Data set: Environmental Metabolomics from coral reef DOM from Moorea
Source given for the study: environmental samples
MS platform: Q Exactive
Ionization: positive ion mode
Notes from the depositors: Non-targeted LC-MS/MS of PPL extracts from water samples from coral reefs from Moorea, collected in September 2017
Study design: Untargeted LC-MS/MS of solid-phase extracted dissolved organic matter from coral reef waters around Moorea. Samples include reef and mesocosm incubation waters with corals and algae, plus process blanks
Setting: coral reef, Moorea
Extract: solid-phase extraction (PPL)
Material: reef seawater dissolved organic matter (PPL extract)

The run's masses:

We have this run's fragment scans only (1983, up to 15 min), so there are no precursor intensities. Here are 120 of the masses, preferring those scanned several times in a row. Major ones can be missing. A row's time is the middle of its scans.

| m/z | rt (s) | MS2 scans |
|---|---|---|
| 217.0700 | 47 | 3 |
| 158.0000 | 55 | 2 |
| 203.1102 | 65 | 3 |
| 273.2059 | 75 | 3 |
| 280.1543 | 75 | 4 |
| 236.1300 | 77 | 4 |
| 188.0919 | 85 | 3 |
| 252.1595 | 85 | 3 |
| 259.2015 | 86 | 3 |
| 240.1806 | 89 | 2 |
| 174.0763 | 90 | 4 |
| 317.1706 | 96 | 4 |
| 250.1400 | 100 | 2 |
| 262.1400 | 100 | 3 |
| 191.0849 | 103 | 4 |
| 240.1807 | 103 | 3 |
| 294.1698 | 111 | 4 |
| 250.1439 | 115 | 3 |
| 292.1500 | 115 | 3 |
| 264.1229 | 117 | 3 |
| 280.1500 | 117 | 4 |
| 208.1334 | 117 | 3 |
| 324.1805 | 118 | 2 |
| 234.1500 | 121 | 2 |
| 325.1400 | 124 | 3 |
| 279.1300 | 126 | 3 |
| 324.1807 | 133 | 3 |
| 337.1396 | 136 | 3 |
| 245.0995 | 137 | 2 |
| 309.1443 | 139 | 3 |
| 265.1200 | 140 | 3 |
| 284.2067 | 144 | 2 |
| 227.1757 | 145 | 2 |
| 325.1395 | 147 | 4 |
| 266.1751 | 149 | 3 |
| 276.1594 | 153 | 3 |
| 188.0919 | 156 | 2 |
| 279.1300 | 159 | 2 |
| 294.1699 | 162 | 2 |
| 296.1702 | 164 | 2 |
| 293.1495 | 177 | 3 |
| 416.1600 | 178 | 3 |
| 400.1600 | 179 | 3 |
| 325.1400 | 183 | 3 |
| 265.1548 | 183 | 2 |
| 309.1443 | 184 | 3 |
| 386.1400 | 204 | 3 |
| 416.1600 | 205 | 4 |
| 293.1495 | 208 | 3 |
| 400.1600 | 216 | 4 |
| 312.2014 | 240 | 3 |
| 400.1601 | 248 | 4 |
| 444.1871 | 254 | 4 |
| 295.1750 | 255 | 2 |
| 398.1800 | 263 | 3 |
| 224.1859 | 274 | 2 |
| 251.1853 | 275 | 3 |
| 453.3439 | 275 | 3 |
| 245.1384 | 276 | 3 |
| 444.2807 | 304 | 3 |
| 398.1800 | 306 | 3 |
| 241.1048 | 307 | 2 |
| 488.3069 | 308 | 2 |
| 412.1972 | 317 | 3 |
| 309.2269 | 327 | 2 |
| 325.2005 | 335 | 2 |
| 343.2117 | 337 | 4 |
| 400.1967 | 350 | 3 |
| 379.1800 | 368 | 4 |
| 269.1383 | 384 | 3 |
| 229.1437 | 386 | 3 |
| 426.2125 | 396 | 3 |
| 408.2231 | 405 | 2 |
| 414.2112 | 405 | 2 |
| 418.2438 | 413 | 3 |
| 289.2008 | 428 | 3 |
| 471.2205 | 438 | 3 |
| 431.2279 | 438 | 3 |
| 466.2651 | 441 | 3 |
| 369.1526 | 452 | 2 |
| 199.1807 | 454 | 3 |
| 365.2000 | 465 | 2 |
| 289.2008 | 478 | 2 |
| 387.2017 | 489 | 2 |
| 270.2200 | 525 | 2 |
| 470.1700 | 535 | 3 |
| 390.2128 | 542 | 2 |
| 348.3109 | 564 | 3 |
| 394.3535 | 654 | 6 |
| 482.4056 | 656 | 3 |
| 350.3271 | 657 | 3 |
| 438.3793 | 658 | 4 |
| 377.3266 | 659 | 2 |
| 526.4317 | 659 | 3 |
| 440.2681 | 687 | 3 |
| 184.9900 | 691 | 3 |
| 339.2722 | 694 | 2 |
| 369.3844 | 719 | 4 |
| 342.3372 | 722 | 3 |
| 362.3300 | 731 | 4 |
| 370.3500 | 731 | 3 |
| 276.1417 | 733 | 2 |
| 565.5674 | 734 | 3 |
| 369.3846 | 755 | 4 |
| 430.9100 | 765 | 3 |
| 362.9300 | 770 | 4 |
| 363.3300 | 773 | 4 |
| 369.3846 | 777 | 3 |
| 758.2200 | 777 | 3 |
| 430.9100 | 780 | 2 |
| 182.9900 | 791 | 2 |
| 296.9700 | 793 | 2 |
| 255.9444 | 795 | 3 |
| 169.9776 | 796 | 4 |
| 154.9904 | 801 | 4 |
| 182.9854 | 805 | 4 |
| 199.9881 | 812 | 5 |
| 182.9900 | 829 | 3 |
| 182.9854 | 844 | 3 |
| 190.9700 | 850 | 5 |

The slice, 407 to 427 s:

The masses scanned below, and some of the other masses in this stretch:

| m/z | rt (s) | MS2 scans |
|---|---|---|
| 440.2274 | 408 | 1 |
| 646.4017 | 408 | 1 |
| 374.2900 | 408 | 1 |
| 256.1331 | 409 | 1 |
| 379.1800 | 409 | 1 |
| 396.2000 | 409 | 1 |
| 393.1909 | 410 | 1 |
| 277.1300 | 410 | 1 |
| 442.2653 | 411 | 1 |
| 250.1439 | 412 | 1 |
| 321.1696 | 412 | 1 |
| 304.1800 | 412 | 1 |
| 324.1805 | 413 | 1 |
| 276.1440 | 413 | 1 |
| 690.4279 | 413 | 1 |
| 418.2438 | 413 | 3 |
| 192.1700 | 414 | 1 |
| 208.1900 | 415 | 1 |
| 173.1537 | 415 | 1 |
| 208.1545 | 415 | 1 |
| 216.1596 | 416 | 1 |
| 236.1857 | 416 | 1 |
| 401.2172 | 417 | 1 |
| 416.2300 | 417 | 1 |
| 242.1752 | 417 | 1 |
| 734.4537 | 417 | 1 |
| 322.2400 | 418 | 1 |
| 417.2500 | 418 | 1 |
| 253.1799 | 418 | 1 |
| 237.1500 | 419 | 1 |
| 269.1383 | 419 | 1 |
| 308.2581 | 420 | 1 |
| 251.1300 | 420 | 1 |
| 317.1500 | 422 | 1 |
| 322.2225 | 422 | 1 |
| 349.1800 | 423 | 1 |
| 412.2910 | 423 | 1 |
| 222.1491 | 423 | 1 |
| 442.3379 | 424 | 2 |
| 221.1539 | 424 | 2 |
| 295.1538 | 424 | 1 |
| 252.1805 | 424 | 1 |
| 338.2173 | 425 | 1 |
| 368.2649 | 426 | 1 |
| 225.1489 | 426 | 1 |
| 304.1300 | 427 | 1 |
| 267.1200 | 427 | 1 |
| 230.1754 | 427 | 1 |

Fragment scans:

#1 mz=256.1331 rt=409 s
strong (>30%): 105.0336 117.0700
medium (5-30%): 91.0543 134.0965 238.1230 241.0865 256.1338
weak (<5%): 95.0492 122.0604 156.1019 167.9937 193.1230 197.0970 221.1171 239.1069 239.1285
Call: Level 2: N-Benzoyl-L-phenylalaninol | C16H17NO2 | [M+H]+ | O=C(NC(CO)Cc1ccccc1)c1ccccc1 Stereochemistry is not determined.
Annotated peaks: 256.1338 precursor; 239.1069 C16H15O2+ (loss of NH3); 238.1230 C16H16NO+ (loss of H2O); 134.0965 C9H12N+; 122.0604 C7H8NO+ (piece *NC(=O)c1ccccc1); 117.0700 C9H9+; 105.0336 C7H5O+ benzoyl; 95.0492 C6H7O+; 91.0543 C7H7+ benzyl/tropylium

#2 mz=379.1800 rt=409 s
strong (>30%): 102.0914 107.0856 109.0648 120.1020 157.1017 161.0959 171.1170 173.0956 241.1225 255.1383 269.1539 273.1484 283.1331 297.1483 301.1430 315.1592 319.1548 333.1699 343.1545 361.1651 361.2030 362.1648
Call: Fragments with one fitting formula: 171.1170 C13H15+, 161.0959 C11H13O+, 157.1017 C12H13+, 120.1020 C5H14NO2+, 109.0648 C7H9O+, 107.0856 C8H11+, 102.0914 C5H12NO+. Formula: undetermined. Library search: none.

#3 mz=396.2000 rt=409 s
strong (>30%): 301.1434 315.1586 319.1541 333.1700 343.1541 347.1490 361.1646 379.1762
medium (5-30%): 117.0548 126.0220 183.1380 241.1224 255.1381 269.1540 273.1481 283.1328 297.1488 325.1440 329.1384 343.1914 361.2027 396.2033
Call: Ion C20H30NO7+, likely [M+NH4]+ of C20H26O7; structure open. Confidence 0.95.
Annotated peaks: 396.2033 precursor; 379.1762 C20H27O7+ (loss of NH3); 361.1646 C20H25O6+ (loss of H2O + NH3); 347.1490 C19H23O6+; 343.1541 C20H23O5+ (loss of 2 H2O + NH3); 333.1700 C19H25O5+ (loss of CH5NO2); 329.1384 C19H21O5+; 325.1440 C20H21O4+; 319.1541 C18H23O5+ (loss of C2H7NO2); 315.1586 C19H23O4+; 301.1434 C18H21O4+; 297.1488 C19H21O3+; 283.1328 C18H19O3+; 273.1481 C17H21O3+; 269.1540 C18H21O2+; 255.1381 C17H19O2+; 183.1380 C11H19O2+; 117.0548 C5H9O3+

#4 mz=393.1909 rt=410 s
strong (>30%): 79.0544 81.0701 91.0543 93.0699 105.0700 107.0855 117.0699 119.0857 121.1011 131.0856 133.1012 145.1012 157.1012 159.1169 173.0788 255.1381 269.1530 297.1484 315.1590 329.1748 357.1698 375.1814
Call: Ion C21H29O7+, likely [M+H]+ of C21H28O7; structure open. Confidence 0.86.
Annotated peaks: 375.1814 C21H27O6+ (loss of H2O); 357.1698 C21H25O5+ (loss of 2 H2O); 329.1748 C20H25O4+ (loss of CH2O2 + H2O); 315.1590 C19H23O4+ (loss of C2H6O3); 297.1484 C19H21O3+; 269.1530 C18H21O2+; 255.1381 C17H19O2+; 159.1169 C12H15+; 157.1012 C12H13+; 145.1012 C11H13+; 133.1012 C10H13+; 131.0856 C10H11+; 121.1011 C9H13+; 119.0857 C9H11+; 117.0699 C9H9+; 107.0855 C8H11+; 105.0700 C8H9+; 93.0699 C7H9+; 91.0543 C7H7+; 81.0701 C6H9+; 79.0544 C6H7+

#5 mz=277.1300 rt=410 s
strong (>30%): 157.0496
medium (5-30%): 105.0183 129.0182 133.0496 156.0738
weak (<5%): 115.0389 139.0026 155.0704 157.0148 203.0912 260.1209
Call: Fragments with one fitting formula: 157.0496 C7H9O4+, 133.0496 C5H9O4+, 129.0182 C5H5O4+, 105.0183 C3H5O4+. Formula: undetermined. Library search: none.

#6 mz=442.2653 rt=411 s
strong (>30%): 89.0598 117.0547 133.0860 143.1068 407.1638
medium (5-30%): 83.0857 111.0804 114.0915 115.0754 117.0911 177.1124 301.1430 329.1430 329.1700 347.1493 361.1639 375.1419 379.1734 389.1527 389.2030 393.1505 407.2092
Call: Composition C19H40NO10+; not identified further. Confidence 0.99.
Annotated peaks: 177.1124 C8H17O4+; 143.1068 C8H15O2+; 133.0860 C6H13O3+; 117.0911 C6H13O2+; 117.0547 C5H9O3+; 115.0754 C6H11O2+; 111.0804 C7H11O+; 89.0598 C4H9O2+; 83.0857 C6H11+

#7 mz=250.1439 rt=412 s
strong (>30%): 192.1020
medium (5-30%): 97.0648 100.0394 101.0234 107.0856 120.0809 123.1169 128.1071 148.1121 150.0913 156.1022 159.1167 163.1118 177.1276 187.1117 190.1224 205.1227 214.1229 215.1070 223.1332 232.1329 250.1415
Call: Composition C14H20NO3+; not identified further. Confidence 1.00.
Annotated peaks: 250.1415 precursor; 232.1329 C14H18NO2+ (loss of H2O); 223.1332 C13H19O3+ (loss of HCN); 215.1070 C14H15O2+ (loss of H2O + NH3); 214.1229 C14H16NO+ (loss of 2 H2O); 205.1227 C13H17O2+ (loss of CH3NO); 192.1020 C11H14NO2+ (loss of C3H6O); 190.1224 C12H16NO+ (loss of C2H4O2); 187.1117 C13H15O+ (loss of CH5NO2); 177.1276 C12H17O+ (loss of C2H3NO2); 163.1118 C11H15O+ (loss of C3H5NO2); 159.1167 C12H15+ (loss of C2H5NO3); 156.1022 C8H14NO2+ (loss of C6H6O); 150.0913 C9H12NO+; 148.1121 C10H14N+; 128.1071 C7H14NO+; 123.1169 C9H15+; 120.0809 C8H10N+; 107.0856 C8H11+; 101.0234 C4H5O3+; 100.0394 C4H6NO2+; 97.0648 C6H9O+

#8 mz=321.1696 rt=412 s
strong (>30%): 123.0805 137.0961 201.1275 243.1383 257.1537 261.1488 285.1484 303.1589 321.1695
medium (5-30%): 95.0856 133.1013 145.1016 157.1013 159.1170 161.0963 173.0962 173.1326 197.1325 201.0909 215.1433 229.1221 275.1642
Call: Ion C18H25O5+, likely [M+H]+ of C18H24O5; structure open. Confidence 0.88.
Annotated peaks: 321.1695 precursor; 303.1589 C18H23O4+ (loss of H2O); 285.1484 C18H21O3+ (loss of 2 H2O); 275.1642 C17H23O3+ (loss of CH2O2); 261.1488 C16H21O3+ (loss of C2H4O2); 257.1537 C17H21O2+ (loss of CH2O2 + H2O); 243.1383 C16H19O2+ (loss of C2H6O3); 229.1221 C15H17O2+ (loss of C3H8O3); 215.1433 C15H19O+; 201.1275 C14H17O+; 201.0909 C13H13O2+; 197.1325 C15H17+; 173.1326 C13H17+; 173.0962 C12H13O+; 161.0963 C11H13O+; 159.1170 C12H15+; 157.1013 C12H13+; 145.1016 C11H13+; 137.0961 C9H13O+; 133.1013 C10H13+; 123.0805 C8H11O+; 95.0856 C7H11+

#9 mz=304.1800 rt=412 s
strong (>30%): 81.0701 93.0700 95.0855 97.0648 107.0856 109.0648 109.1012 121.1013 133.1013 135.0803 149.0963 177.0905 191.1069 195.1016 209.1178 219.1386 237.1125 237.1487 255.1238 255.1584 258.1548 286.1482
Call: Fragments with one fitting formula: 133.1013 C10H13+, 121.1013 C9H13+, 109.1012 C8H13+, 109.0648 C7H9O+, 107.0856 C8H11+, 97.0648 C6H9O+, 95.0855 C7H11+, 93.0700 C7H9+, 81.0701 C6H9+. Formula: undetermined. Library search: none.

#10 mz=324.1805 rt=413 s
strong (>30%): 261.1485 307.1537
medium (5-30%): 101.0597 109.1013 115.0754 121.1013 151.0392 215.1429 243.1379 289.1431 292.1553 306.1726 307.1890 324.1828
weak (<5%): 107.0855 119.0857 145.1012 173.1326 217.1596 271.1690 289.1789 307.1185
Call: Composition C17H26NO5+; not identified further. Confidence 1.00.
Annotated peaks: 324.1828 precursor; 307.1537 C17H23O5+ (loss of NH3); 292.1553 C16H22NO4+ (loss of CH4O); 289.1431 C17H21O4+ (loss of H2O + NH3); 261.1485 C16H21O3+ (loss of CH5NO2); 243.1379 C16H19O2+; 217.1596 C15H21O+; 215.1429 C15H19O+; 173.1326 C13H17+; 151.0392 C8H7O3+; 145.1012 C11H13+; 121.1013 C9H13+; 119.0857 C9H11+; 115.0754 C6H11O2+; 109.1013 C8H13+; 107.0855 C8H11+; 101.0597 C5H9O2+

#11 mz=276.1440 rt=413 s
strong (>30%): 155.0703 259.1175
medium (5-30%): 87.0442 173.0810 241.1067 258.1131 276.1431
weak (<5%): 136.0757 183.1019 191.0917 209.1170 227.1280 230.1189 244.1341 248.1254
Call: Composition C12H22NO6+; not identified further. Confidence 1.00.
Annotated peaks: 276.1431 precursor; 259.1175 C12H19O6+ (loss of NH3); 241.1067 C12H17O5+ (loss of H2O + NH3); 183.1019 C10H15O3+ (loss of C2H7NO3); 173.0810 C8H13O4+; 155.0703 C8H11O3+; 87.0442 C4H7O2+

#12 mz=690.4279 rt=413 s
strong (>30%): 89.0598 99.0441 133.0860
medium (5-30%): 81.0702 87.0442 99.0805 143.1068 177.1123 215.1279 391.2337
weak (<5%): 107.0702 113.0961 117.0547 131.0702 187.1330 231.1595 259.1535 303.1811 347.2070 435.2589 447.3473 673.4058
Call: Ion C31H64NO15+, likely [M+NH4]+ of C31H60O15; structure open. Confidence 0.98.
Ranked candidates for C31H60O15 [M+NH4]+: 0.19 C#CCOCCOCCOCCOCCOCCOCCOCCOCCOCCOCCOCCOCCOCCOCCO; 0.06 C=CC(=O)OCCOCCOCCOCCOCCOCCOCCOCCOCCOCCOCCOCCOCCOCC; 0.75 not listed
Annotated peaks: 303.1811 C15H27O6+; 215.1279 C11H19O4+; 177.1123 C8H17O4+; 143.1068 C8H15O2+; 133.0860 C6H13O3+; 131.0702 C6H11O3+; 117.0547 C5H9O3+; 99.0805 C6H11O+; 99.0441 C5H7O2+; 89.0598 C4H9O2+; 87.0442 C4H7O2+; 81.0702 C6H9+

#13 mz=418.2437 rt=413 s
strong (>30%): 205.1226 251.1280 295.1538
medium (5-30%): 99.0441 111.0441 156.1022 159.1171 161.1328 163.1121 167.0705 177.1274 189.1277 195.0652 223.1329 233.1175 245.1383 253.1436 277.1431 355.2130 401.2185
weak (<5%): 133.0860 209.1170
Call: Composition C20H36NO8+; not identified further. Some main peaks are unassigned, so the spectrum may be mixed.

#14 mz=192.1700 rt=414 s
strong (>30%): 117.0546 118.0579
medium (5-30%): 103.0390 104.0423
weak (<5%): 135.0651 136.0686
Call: Formula: undetermined. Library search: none.

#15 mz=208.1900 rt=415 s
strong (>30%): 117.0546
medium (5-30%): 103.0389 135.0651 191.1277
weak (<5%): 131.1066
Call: Ion formula probably C10H26NO3+. A better scan would help confirm this. Some main peaks are unassigned, so the spectrum may be mixed.

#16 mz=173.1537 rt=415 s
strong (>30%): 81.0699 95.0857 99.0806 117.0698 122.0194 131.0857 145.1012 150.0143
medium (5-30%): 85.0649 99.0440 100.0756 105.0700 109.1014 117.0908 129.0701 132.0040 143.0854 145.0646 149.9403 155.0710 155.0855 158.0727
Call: Ion C10H21O2+, likely [M+H]+ of C10H20O2; structure open.

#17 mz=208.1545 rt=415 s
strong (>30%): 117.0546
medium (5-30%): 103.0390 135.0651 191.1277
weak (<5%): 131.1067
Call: Ion C9H22NO4+, likely [M+NH4]+ of C9H18O4; structure open. Some main peaks are unassigned, so the spectrum may be mixed.

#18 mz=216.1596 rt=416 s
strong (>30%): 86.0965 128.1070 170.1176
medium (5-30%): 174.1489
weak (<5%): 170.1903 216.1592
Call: [M+H]+ of C11H21NO3: Ethyl 3-(N-butylacetamido)propionate, CCCCN(CCC(=O)OCC)C(C)=O. Confidence 0.96.
Ranked candidates for C11H21NO3 [M+H]+: 0.96 Ethyl 3-(N-butylacetamido)propionate, CCCCN(CCC(=O)OCC)C(C)=O; 0.04 not listed
Annotated peaks: 216.1592 precursor; 174.1489 C9H20NO2+ (loss of C2H2O); 170.1176 C9H16NO2+ (loss of C2H6O); 128.1070 C7H14NO+ (piece *CN(CCCC)C(C)=O); 86.0965 C5H12N+

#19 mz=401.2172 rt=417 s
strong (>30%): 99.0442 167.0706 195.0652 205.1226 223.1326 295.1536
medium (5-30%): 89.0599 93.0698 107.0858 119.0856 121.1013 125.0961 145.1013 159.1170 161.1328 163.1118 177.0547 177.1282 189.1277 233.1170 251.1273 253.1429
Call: Ion formula probably C20H33O8+. Confidence 0.90.
Annotated peaks: 295.1536 C16H23O5+; 253.1429 C14H21O4+; 251.1273 C14H19O4+; 223.1326 C13H19O3+; 205.1226 C13H17O2+; 195.0652 C10H11O4+; 189.1277 C13H17O+; 177.1282 C12H17O+; 177.0547 C10H9O3+; 167.0706 C9H11O3+; 163.1118 C11H15O+; 161.1328 C12H17+; 159.1170 C12H15+; 145.1013 C11H13+; 125.0961 C8H13O+; 121.1013 C9H13+; 119.0856 C9H11+; 107.0858 C8H11+; 99.0442 C5H7O2+; 93.0698 C7H9+; 89.0599 C4H9O2+

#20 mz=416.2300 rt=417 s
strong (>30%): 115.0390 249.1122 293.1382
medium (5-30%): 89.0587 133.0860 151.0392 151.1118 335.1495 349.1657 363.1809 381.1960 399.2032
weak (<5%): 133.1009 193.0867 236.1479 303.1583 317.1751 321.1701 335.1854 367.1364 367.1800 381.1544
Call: Mass differences fit NH3 to 399.2032. Fragments with one fitting formula: 151.1118 C10H15O+, 133.0860 C6H13O3+, 115.0390 C5H7O3+. Formula: undetermined. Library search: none.

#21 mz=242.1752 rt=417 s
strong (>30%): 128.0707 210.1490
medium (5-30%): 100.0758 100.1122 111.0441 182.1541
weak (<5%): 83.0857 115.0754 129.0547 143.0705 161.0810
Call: Ion C13H24NO3+, likely [M+H]+ of C13H23NO3; structure open. Confidence 0.94.
Ranked candidates for C13H23NO3 [M+H]+: 0.42 7-(cyclohexylamino)-7-oxoheptanoic acid, O=C(O)CCCCCC(=O)NC1CCCCC1; 0.05 methyl 6-(cyclohexylamino)-6-oxohexanoate, COC(=O)CCCCC(=O)NC1CCCCC1; 0.53 not listed
Annotated peaks: 210.1490 C12H20NO2+ (loss of CH4O); 182.1541 C11H20NO+ (loss of C2H4O2); 128.0707 C6H10NO2+; 111.0441 C6H7O2+; 100.1122 C6H14N+; 100.0758 C5H10NO+; 83.0857 C6H11+

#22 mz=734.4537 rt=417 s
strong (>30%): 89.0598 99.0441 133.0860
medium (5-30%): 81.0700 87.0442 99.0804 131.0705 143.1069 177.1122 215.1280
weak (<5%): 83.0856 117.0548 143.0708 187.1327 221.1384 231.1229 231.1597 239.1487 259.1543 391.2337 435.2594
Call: Ion C33H68NO16+, likely [M+NH4]+ of C33H64O16; structure open. Confidence 0.97.
Annotated peaks: 391.2337 C19H35O8+; 215.1280 C11H19O4+; 177.1122 C8H17O4+; 143.1069 C8H15O2+; 133.0860 C6H13O3+; 131.0705 C6H11O3+; 117.0548 C5H9O3+; 99.0804 C6H11O+; 99.0441 C5H7O2+; 89.0598 C4H9O2+; 87.0442 C4H7O2+; 81.0700 C6H9+

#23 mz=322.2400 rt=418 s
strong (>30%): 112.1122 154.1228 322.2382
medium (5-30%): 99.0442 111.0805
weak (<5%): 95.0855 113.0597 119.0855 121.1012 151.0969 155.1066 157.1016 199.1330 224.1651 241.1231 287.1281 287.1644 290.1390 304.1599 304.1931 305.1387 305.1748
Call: Fragments with one fitting formula: 112.1122 C7H14N+, 111.0805 C7H11O+, 99.0442 C5H7O2+. Formula: undetermined. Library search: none.

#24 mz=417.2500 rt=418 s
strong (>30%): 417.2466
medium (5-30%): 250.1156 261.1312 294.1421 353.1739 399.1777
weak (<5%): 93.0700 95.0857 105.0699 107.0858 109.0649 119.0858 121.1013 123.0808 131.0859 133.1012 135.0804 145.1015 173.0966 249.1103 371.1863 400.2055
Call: Fragments with one fitting formula: 145.1015 C11H13+, 135.0804 C9H11O+, 133.1012 C10H13+, 131.0859 C10H11+, 123.0808 C8H11O+, 121.1013 C9H13+, 119.0858 C9H11+, 109.0649 C7H9O+, 107.0858 C8H11+, 105.0699 C8H9+, 95.0857 C7H11+, 93.0700 C7H9+. Formula: undetermined. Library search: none.

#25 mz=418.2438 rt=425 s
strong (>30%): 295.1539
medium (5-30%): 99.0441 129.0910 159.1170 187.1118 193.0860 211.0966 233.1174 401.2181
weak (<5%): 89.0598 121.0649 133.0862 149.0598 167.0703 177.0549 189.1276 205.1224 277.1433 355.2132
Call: Ion formula probably C20H36NO8+. Some main peaks are unassigned, so the spectrum may be mixed.

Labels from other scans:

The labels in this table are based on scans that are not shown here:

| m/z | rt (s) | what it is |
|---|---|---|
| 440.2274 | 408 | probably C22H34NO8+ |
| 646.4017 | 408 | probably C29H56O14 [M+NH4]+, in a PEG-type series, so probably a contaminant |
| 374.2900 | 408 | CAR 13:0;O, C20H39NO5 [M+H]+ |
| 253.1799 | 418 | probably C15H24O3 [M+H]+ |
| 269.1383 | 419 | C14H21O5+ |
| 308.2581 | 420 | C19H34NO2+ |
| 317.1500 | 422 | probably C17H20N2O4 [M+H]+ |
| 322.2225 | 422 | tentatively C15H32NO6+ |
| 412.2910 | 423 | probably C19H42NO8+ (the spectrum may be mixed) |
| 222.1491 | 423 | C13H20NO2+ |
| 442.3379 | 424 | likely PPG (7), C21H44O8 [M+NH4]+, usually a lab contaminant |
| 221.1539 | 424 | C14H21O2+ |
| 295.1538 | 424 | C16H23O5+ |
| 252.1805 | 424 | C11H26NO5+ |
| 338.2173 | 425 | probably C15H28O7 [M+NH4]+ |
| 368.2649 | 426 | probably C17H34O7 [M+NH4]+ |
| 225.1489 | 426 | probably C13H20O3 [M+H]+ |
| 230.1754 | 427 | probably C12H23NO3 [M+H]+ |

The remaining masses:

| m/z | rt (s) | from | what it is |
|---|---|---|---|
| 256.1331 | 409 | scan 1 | putatively N-Benzoyl-L-phenylalaninol, C16H17NO2 [M+H]+ |
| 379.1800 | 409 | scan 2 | unknown |
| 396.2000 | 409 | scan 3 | probably C20H26O7 [M+NH4]+ |
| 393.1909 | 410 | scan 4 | probably C21H28O7 [M+H]+ |
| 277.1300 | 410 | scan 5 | unknown |
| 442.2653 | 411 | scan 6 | C19H40NO10+ |
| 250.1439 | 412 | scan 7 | C14H20NO3+ |
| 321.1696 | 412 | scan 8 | probably C18H24O5 [M+H]+ |
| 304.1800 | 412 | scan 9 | unknown |
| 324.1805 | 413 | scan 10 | C17H26NO5+ |
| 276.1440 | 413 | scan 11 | C12H22NO6+ |
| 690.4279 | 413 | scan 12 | probably C31H60O15 [M+NH4]+, in a PEG-type series, so probably a contaminant |
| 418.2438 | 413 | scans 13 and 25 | probably C20H36NO8+ (the spectrum may be mixed) |
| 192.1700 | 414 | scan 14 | unknown |
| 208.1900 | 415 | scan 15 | tentatively C10H26NO3+ (the spectrum may be mixed) |
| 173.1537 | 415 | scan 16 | probably C10H20O2 [M+H]+ |
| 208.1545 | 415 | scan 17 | probably C9H18O4 [M+NH4]+ (the spectrum may be mixed) |
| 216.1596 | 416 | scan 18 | Ethyl 3-(N-butylacetamido)propionate, C11H21NO3 [M+H]+ |
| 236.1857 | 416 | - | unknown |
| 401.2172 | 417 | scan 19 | tentatively C20H33O8+ |
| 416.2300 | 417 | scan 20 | unknown |
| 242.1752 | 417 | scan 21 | probably C13H23NO3 [M+H]+ |
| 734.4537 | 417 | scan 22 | probably C33H64O16 [M+NH4]+, in a PEG-type series, so probably a contaminant |
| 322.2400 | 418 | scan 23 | unknown |
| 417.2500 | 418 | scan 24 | unknown |
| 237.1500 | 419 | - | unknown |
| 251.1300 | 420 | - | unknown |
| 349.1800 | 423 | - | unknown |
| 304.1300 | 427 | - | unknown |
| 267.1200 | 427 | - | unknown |